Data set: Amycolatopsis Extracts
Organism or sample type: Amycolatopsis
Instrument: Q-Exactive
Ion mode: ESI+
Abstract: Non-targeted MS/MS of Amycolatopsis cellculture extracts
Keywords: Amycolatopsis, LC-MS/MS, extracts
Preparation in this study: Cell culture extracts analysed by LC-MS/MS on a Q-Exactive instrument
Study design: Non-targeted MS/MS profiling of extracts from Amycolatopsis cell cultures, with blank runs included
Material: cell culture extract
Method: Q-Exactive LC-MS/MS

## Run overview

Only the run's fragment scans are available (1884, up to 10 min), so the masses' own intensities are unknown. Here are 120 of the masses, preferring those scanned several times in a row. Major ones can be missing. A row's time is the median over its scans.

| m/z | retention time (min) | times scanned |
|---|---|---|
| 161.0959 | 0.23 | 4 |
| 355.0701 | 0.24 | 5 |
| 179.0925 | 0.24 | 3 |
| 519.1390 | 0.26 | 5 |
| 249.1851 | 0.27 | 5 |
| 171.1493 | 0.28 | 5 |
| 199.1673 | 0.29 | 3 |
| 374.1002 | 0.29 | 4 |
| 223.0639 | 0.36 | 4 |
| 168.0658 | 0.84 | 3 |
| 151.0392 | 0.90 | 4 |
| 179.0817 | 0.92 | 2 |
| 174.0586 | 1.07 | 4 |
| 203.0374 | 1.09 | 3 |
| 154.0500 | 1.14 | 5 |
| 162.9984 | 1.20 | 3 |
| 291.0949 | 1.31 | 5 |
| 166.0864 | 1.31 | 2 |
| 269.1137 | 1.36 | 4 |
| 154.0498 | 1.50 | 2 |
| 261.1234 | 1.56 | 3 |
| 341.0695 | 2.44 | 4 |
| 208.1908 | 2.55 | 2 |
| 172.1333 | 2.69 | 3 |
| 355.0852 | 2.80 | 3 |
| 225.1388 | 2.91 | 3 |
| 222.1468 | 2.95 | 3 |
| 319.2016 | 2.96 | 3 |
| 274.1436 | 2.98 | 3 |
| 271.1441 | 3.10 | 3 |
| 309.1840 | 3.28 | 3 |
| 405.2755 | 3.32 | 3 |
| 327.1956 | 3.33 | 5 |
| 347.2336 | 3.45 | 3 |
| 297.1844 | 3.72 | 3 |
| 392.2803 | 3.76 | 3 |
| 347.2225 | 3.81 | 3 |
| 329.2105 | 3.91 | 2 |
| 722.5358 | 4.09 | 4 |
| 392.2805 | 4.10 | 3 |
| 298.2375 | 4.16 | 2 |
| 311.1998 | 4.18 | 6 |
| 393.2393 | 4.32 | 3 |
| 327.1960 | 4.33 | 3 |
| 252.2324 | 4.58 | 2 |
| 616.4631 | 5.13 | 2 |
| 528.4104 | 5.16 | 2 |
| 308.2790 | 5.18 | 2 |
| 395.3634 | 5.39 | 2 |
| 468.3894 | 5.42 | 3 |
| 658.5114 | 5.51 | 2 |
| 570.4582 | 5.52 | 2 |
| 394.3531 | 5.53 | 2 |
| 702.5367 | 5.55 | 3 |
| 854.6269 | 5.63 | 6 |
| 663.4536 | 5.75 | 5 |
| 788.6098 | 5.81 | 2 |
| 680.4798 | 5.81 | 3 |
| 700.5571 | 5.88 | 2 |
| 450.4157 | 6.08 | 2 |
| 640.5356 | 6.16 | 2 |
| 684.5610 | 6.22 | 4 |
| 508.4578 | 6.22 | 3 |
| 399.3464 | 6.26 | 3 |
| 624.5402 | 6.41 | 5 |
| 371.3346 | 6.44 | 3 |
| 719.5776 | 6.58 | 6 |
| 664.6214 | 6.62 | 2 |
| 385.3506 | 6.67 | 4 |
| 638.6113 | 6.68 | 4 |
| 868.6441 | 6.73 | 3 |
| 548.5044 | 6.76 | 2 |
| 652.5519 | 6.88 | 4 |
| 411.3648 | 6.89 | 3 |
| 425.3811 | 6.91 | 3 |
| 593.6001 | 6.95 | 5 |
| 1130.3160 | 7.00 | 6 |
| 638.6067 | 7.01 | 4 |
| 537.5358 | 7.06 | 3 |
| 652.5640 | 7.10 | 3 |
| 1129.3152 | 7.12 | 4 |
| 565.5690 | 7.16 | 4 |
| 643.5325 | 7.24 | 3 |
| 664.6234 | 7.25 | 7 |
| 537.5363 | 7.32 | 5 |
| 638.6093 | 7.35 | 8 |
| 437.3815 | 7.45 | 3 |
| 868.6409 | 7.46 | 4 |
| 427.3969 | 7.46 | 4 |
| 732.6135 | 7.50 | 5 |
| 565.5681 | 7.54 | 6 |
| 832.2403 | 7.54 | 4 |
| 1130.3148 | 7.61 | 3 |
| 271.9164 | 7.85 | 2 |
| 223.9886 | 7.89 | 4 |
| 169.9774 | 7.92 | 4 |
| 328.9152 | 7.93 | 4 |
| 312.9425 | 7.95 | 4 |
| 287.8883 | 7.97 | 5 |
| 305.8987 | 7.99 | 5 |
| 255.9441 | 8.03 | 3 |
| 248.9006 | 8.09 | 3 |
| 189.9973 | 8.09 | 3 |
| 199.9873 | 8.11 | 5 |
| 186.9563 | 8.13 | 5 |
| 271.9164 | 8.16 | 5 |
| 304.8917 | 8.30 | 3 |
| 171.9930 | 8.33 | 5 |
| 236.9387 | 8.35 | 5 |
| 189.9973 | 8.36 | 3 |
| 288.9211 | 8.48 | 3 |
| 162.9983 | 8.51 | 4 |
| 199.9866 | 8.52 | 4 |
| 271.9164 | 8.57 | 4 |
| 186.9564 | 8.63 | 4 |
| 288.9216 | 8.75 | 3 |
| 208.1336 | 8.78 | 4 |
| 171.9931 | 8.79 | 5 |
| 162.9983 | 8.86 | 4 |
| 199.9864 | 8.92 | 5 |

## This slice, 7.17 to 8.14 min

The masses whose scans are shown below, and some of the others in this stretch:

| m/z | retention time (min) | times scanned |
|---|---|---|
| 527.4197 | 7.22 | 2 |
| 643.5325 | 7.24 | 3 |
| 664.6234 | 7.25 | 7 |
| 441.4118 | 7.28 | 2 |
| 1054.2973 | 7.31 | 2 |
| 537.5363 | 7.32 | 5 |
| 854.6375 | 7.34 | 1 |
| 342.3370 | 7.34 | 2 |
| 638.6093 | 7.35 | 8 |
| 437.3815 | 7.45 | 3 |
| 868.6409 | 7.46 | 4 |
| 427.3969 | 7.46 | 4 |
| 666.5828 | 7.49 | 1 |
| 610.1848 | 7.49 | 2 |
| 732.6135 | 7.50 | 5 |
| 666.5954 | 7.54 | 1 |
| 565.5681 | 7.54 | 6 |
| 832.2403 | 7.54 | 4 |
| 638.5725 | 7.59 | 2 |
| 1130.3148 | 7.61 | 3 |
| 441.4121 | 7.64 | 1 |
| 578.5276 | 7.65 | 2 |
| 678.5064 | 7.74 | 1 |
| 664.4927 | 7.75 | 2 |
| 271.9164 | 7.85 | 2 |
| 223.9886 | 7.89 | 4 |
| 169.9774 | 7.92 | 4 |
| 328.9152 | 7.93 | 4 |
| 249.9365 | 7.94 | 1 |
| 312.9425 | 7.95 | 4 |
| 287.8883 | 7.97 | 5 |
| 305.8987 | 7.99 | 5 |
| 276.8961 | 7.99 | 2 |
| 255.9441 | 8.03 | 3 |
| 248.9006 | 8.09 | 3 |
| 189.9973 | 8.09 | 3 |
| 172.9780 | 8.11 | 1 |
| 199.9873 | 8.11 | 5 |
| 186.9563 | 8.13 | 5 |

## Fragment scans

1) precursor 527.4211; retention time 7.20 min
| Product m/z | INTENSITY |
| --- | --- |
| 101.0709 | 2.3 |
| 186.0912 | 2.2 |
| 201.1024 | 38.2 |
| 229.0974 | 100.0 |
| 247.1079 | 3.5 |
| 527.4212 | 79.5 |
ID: Ranked ion formulas (unconfirmed): C33H55N2O3+ 0.55. If right, neutral C33H54N2O3, [M+H]+. Assuming C33H55N2O3+: assigned ions: 229.0974 C13H13N2O2+, 201.1024 C12H13N2O+.

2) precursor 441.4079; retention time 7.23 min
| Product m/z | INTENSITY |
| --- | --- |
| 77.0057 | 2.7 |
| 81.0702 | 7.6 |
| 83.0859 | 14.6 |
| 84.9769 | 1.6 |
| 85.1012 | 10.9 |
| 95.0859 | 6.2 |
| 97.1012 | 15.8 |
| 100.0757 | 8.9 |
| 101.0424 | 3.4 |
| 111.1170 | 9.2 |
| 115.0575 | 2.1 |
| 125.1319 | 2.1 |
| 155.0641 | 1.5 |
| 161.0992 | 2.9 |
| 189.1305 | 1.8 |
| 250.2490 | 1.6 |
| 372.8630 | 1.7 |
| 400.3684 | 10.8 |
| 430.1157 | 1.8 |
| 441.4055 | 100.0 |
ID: Low-mass fragments fit 125.1319 C9H17+, 111.1170 C8H15+, 97.1012 C7H13+, 95.0859 C7H11+, 85.1012 C6H13+, 83.0859 C6H11+, 81.0702 C6H9+. Ranked ion formulas (unconfirmed): C26H53N2O3+ 0.12.

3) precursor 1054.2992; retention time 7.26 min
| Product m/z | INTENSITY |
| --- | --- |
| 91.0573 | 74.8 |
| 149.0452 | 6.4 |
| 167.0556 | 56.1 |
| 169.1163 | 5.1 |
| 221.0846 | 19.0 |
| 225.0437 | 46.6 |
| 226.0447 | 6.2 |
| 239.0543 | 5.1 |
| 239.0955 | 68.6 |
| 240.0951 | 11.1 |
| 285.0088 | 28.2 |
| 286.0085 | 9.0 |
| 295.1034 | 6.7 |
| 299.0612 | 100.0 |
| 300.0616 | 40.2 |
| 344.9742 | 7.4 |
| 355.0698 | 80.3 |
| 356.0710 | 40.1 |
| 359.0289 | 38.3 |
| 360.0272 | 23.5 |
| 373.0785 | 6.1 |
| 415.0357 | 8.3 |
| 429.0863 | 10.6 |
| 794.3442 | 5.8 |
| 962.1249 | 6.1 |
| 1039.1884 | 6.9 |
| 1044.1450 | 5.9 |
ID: Reads as siloxane background ion. (p = 0.95)

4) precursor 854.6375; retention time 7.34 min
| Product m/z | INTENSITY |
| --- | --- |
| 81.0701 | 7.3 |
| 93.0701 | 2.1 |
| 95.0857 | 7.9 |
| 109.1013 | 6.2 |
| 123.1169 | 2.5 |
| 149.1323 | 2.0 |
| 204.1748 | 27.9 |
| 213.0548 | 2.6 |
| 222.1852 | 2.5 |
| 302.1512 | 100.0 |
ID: Low-mass fragments fit 109.1013 C8H13+, 95.0857 C7H11+, 81.0701 C6H9+.

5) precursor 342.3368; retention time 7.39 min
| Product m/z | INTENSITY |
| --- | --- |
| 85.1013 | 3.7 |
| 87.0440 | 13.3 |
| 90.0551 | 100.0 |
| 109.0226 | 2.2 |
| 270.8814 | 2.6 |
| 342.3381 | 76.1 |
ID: Composition C21H44NO2+; not identified further. (p = 1.00).
Assigned peaks:
  87.0440 C4H7O2+
  90.0551 C3H8NO2+
  342.3381 C21H44NO2+ (precursor)

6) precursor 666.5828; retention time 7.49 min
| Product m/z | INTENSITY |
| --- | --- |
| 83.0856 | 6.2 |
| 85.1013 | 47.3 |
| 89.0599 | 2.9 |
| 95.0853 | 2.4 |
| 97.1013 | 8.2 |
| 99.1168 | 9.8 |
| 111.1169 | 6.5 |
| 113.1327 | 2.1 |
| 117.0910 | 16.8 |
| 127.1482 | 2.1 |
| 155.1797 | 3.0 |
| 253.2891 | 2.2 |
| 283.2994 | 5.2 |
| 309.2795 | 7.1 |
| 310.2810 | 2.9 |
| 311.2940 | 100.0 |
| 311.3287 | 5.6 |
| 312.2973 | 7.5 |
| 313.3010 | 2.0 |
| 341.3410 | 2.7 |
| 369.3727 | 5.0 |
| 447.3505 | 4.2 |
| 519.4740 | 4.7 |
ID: Ranked ion formulas (unconfirmed): C44H76NO3+ 0.54. Assuming C44H76NO3+: fragments: 519.4740 C34H63O3+, 369.3727 C24H49O2+, 311.2940 C20H39O2+, 309.2795 C20H37O2+, 283.2994 C19H39O+, 117.0910 C6H13O2+, 111.1169 C8H15+, 99.1168 C7H15+, 97.1013 C7H13+, 85.1013 C6H13+, 83.0856 C6H11+.

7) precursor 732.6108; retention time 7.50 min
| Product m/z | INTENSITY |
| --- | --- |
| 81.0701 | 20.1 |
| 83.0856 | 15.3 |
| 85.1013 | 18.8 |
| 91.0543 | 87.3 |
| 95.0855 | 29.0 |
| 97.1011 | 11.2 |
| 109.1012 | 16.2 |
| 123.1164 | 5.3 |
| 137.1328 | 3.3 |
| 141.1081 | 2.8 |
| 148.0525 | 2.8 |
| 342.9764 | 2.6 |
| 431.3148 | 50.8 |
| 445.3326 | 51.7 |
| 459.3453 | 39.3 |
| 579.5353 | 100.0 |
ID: C45H82NO6+; most likely C45H78O6 as [M+NH4]+. No structure assigned. (p = 0.96). Likely class: Glycerolipids.
Assigned peaks:
  81.0701 C6H9+
  83.0856 C6H11+
  85.1013 C6H13+
  91.0543 C7H7+
  95.0855 C7H11+
  97.1011 C7H13+
  109.1012 C8H13+
  123.1164 C9H15+
  431.3148 C27H43O4+
  445.3326 C28H45O4+
  459.3453 C29H47O4+
  579.5353 C37H71O4+

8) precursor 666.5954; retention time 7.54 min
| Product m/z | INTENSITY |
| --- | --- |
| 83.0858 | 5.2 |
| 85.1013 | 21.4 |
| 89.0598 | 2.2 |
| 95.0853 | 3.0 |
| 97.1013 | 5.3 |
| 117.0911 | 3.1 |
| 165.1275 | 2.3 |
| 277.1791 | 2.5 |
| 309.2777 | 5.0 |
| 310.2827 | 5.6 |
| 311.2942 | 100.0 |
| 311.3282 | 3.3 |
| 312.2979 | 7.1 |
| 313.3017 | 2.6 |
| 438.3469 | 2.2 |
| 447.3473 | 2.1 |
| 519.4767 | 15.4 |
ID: Low-mass fragments fit 97.1013 C7H13+, 85.1013 C6H13+, 83.0858 C6H11+.

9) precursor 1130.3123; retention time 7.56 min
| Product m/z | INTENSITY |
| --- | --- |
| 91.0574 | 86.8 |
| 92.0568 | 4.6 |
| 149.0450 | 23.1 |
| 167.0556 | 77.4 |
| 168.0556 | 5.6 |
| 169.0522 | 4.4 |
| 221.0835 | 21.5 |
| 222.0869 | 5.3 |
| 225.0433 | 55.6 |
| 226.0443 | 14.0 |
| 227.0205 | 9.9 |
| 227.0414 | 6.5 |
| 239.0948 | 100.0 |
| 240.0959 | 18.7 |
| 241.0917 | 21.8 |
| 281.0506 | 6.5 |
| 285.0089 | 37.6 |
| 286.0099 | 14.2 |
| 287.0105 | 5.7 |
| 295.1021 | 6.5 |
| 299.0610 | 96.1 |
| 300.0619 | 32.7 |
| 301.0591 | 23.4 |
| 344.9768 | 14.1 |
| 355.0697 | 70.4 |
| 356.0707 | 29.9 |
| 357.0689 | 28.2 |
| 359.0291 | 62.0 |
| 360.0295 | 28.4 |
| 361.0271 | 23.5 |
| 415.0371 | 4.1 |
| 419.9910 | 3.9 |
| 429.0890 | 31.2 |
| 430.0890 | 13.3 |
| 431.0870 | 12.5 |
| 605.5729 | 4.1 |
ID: Reads as siloxane background ion. (p = 0.95)

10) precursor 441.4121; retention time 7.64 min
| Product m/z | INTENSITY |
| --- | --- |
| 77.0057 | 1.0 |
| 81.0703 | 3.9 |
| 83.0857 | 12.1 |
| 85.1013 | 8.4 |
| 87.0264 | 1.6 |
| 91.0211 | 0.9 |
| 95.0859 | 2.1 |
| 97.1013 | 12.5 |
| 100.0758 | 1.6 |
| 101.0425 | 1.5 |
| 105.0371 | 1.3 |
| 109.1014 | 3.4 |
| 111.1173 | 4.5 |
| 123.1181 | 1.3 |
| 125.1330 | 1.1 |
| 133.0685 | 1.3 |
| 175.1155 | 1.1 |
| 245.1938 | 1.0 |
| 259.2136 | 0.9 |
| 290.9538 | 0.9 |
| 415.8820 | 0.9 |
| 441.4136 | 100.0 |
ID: Tentative composition C28H57OS+. (p = 0.68).
Assigned peaks:
  77.0057 C2H5OS+
  81.0703 C6H9+
  83.0857 C6H11+
  85.1013 C6H13+
  87.0264 C4H7S+
  91.0211 C3H7OS+
  95.0859 C7H11+
  97.1013 C7H13+
  101.0425 C5H9S+
  105.0371 C4H9OS+
  109.1014 C8H13+
  111.1173 C8H15+
  123.1181 C9H15+
  125.1330 C9H17+
  133.0685 C6H13OS+
  175.1155 C9H19OS+
  245.1938 C14H29OS+
  441.4136 C28H57OS+ (precursor)

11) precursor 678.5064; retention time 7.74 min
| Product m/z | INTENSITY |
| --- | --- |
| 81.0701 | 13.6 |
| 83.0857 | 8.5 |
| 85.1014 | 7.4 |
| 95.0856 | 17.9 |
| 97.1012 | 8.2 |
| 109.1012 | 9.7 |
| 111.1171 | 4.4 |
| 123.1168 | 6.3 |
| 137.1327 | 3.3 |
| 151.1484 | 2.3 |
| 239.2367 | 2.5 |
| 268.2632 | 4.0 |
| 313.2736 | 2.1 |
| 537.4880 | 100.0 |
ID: phosphatidylethanolamine; PE 31:0; C36H72NO8P; [M+H]+.
Assigned peaks:
  81.0701 C6H9+
  83.0857 C6H11+
  85.1014 C6H13+
  95.0856 C7H11+
  97.1012 C7H13+
  109.1012 C8H13+
  111.1171 C8H15+
  123.1168 C9H15+
  537.4880 C34H65O4+

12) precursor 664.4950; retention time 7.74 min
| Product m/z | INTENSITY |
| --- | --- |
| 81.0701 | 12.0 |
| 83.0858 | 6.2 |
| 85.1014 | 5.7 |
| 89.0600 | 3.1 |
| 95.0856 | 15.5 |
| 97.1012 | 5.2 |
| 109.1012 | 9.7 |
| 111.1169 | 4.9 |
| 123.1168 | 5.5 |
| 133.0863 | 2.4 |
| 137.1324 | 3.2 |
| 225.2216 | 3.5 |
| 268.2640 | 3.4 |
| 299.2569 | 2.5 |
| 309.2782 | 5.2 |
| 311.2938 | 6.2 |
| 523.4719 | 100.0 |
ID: Fragments are those of a phosphatidylethanolamine. Mass fits PE 30:0, C35H70NO8P, as [M+H]+.
Assigned peaks:
  81.0701 C6H9+
  83.0858 C6H11+
  85.1014 C6H13+
  95.0856 C7H11+
  97.1012 C7H13+
  109.1012 C8H13+
  111.1169 C8H15+
  123.1168 C9H15+
  309.2782 C20H37O2+
  311.2938 C20H39O2+
  523.4719 C33H63O4+

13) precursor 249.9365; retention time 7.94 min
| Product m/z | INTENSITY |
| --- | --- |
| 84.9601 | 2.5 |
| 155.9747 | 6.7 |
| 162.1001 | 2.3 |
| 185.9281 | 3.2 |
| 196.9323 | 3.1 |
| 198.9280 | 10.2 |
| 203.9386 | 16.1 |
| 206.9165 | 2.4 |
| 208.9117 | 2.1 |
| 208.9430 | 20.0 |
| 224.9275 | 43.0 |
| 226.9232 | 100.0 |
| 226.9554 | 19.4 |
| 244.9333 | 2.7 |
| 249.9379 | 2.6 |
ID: Reads as inorganic or metal-containing ion. (p = 0.80)

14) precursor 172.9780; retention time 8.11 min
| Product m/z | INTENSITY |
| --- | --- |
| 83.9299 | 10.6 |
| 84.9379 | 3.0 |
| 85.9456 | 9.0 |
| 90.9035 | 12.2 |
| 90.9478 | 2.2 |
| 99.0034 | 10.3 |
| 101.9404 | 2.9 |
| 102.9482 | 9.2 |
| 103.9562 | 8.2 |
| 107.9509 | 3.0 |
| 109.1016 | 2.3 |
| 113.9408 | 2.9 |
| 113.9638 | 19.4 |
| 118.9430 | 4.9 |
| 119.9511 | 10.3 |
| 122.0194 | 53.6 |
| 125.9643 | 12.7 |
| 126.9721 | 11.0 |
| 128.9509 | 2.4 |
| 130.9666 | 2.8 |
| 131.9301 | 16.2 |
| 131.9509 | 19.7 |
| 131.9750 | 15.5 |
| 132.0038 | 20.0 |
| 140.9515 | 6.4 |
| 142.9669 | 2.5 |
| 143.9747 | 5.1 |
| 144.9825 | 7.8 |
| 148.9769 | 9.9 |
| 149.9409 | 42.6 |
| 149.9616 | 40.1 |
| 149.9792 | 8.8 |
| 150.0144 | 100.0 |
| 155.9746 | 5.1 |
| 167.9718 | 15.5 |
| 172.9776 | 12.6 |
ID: Reads as inorganic or metal-containing ion. (p = 0.80)

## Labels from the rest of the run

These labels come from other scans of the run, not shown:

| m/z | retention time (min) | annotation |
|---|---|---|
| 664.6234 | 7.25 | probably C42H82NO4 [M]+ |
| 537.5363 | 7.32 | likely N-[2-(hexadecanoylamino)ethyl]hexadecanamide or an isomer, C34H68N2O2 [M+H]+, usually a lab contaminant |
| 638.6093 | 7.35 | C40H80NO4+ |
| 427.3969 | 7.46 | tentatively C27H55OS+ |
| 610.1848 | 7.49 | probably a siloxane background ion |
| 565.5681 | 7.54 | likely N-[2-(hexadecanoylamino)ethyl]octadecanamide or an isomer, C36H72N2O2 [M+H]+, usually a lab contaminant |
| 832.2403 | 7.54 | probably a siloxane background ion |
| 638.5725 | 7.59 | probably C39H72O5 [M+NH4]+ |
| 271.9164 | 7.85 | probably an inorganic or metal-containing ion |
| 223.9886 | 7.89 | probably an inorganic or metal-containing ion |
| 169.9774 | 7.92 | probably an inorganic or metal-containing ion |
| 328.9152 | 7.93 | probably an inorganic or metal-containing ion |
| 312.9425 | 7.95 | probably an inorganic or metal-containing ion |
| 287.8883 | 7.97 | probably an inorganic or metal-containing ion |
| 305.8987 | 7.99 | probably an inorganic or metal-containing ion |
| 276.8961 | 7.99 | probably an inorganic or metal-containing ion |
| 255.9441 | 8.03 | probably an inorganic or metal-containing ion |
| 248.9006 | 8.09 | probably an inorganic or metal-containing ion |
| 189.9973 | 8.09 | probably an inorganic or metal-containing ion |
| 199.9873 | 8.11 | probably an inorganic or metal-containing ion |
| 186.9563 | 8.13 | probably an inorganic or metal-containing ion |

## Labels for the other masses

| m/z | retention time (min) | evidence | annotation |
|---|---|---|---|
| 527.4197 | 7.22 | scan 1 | unknown |
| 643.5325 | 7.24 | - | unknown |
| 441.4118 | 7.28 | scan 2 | unknown |
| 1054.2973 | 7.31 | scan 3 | probably a siloxane background ion |
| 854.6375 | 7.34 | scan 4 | unknown |
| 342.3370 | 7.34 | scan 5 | C21H44NO2+ |
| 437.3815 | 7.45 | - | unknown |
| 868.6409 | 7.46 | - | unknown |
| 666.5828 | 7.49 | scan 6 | unknown |
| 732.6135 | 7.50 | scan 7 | probably C45H78O6 [M+NH4]+ |
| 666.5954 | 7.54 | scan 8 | unknown |
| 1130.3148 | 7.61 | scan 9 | probably a siloxane background ion |
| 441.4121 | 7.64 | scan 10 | tentatively C28H57OS+ |
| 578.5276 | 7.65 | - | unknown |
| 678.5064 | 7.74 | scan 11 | PE 31:0, C36H72NO8P [M+H]+ |
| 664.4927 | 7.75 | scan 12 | PE 30:0, C35H70NO8P [M+H]+ |
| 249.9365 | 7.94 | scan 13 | probably an inorganic or metal-containing ion |
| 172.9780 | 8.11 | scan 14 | probably an inorganic or metal-containing ion |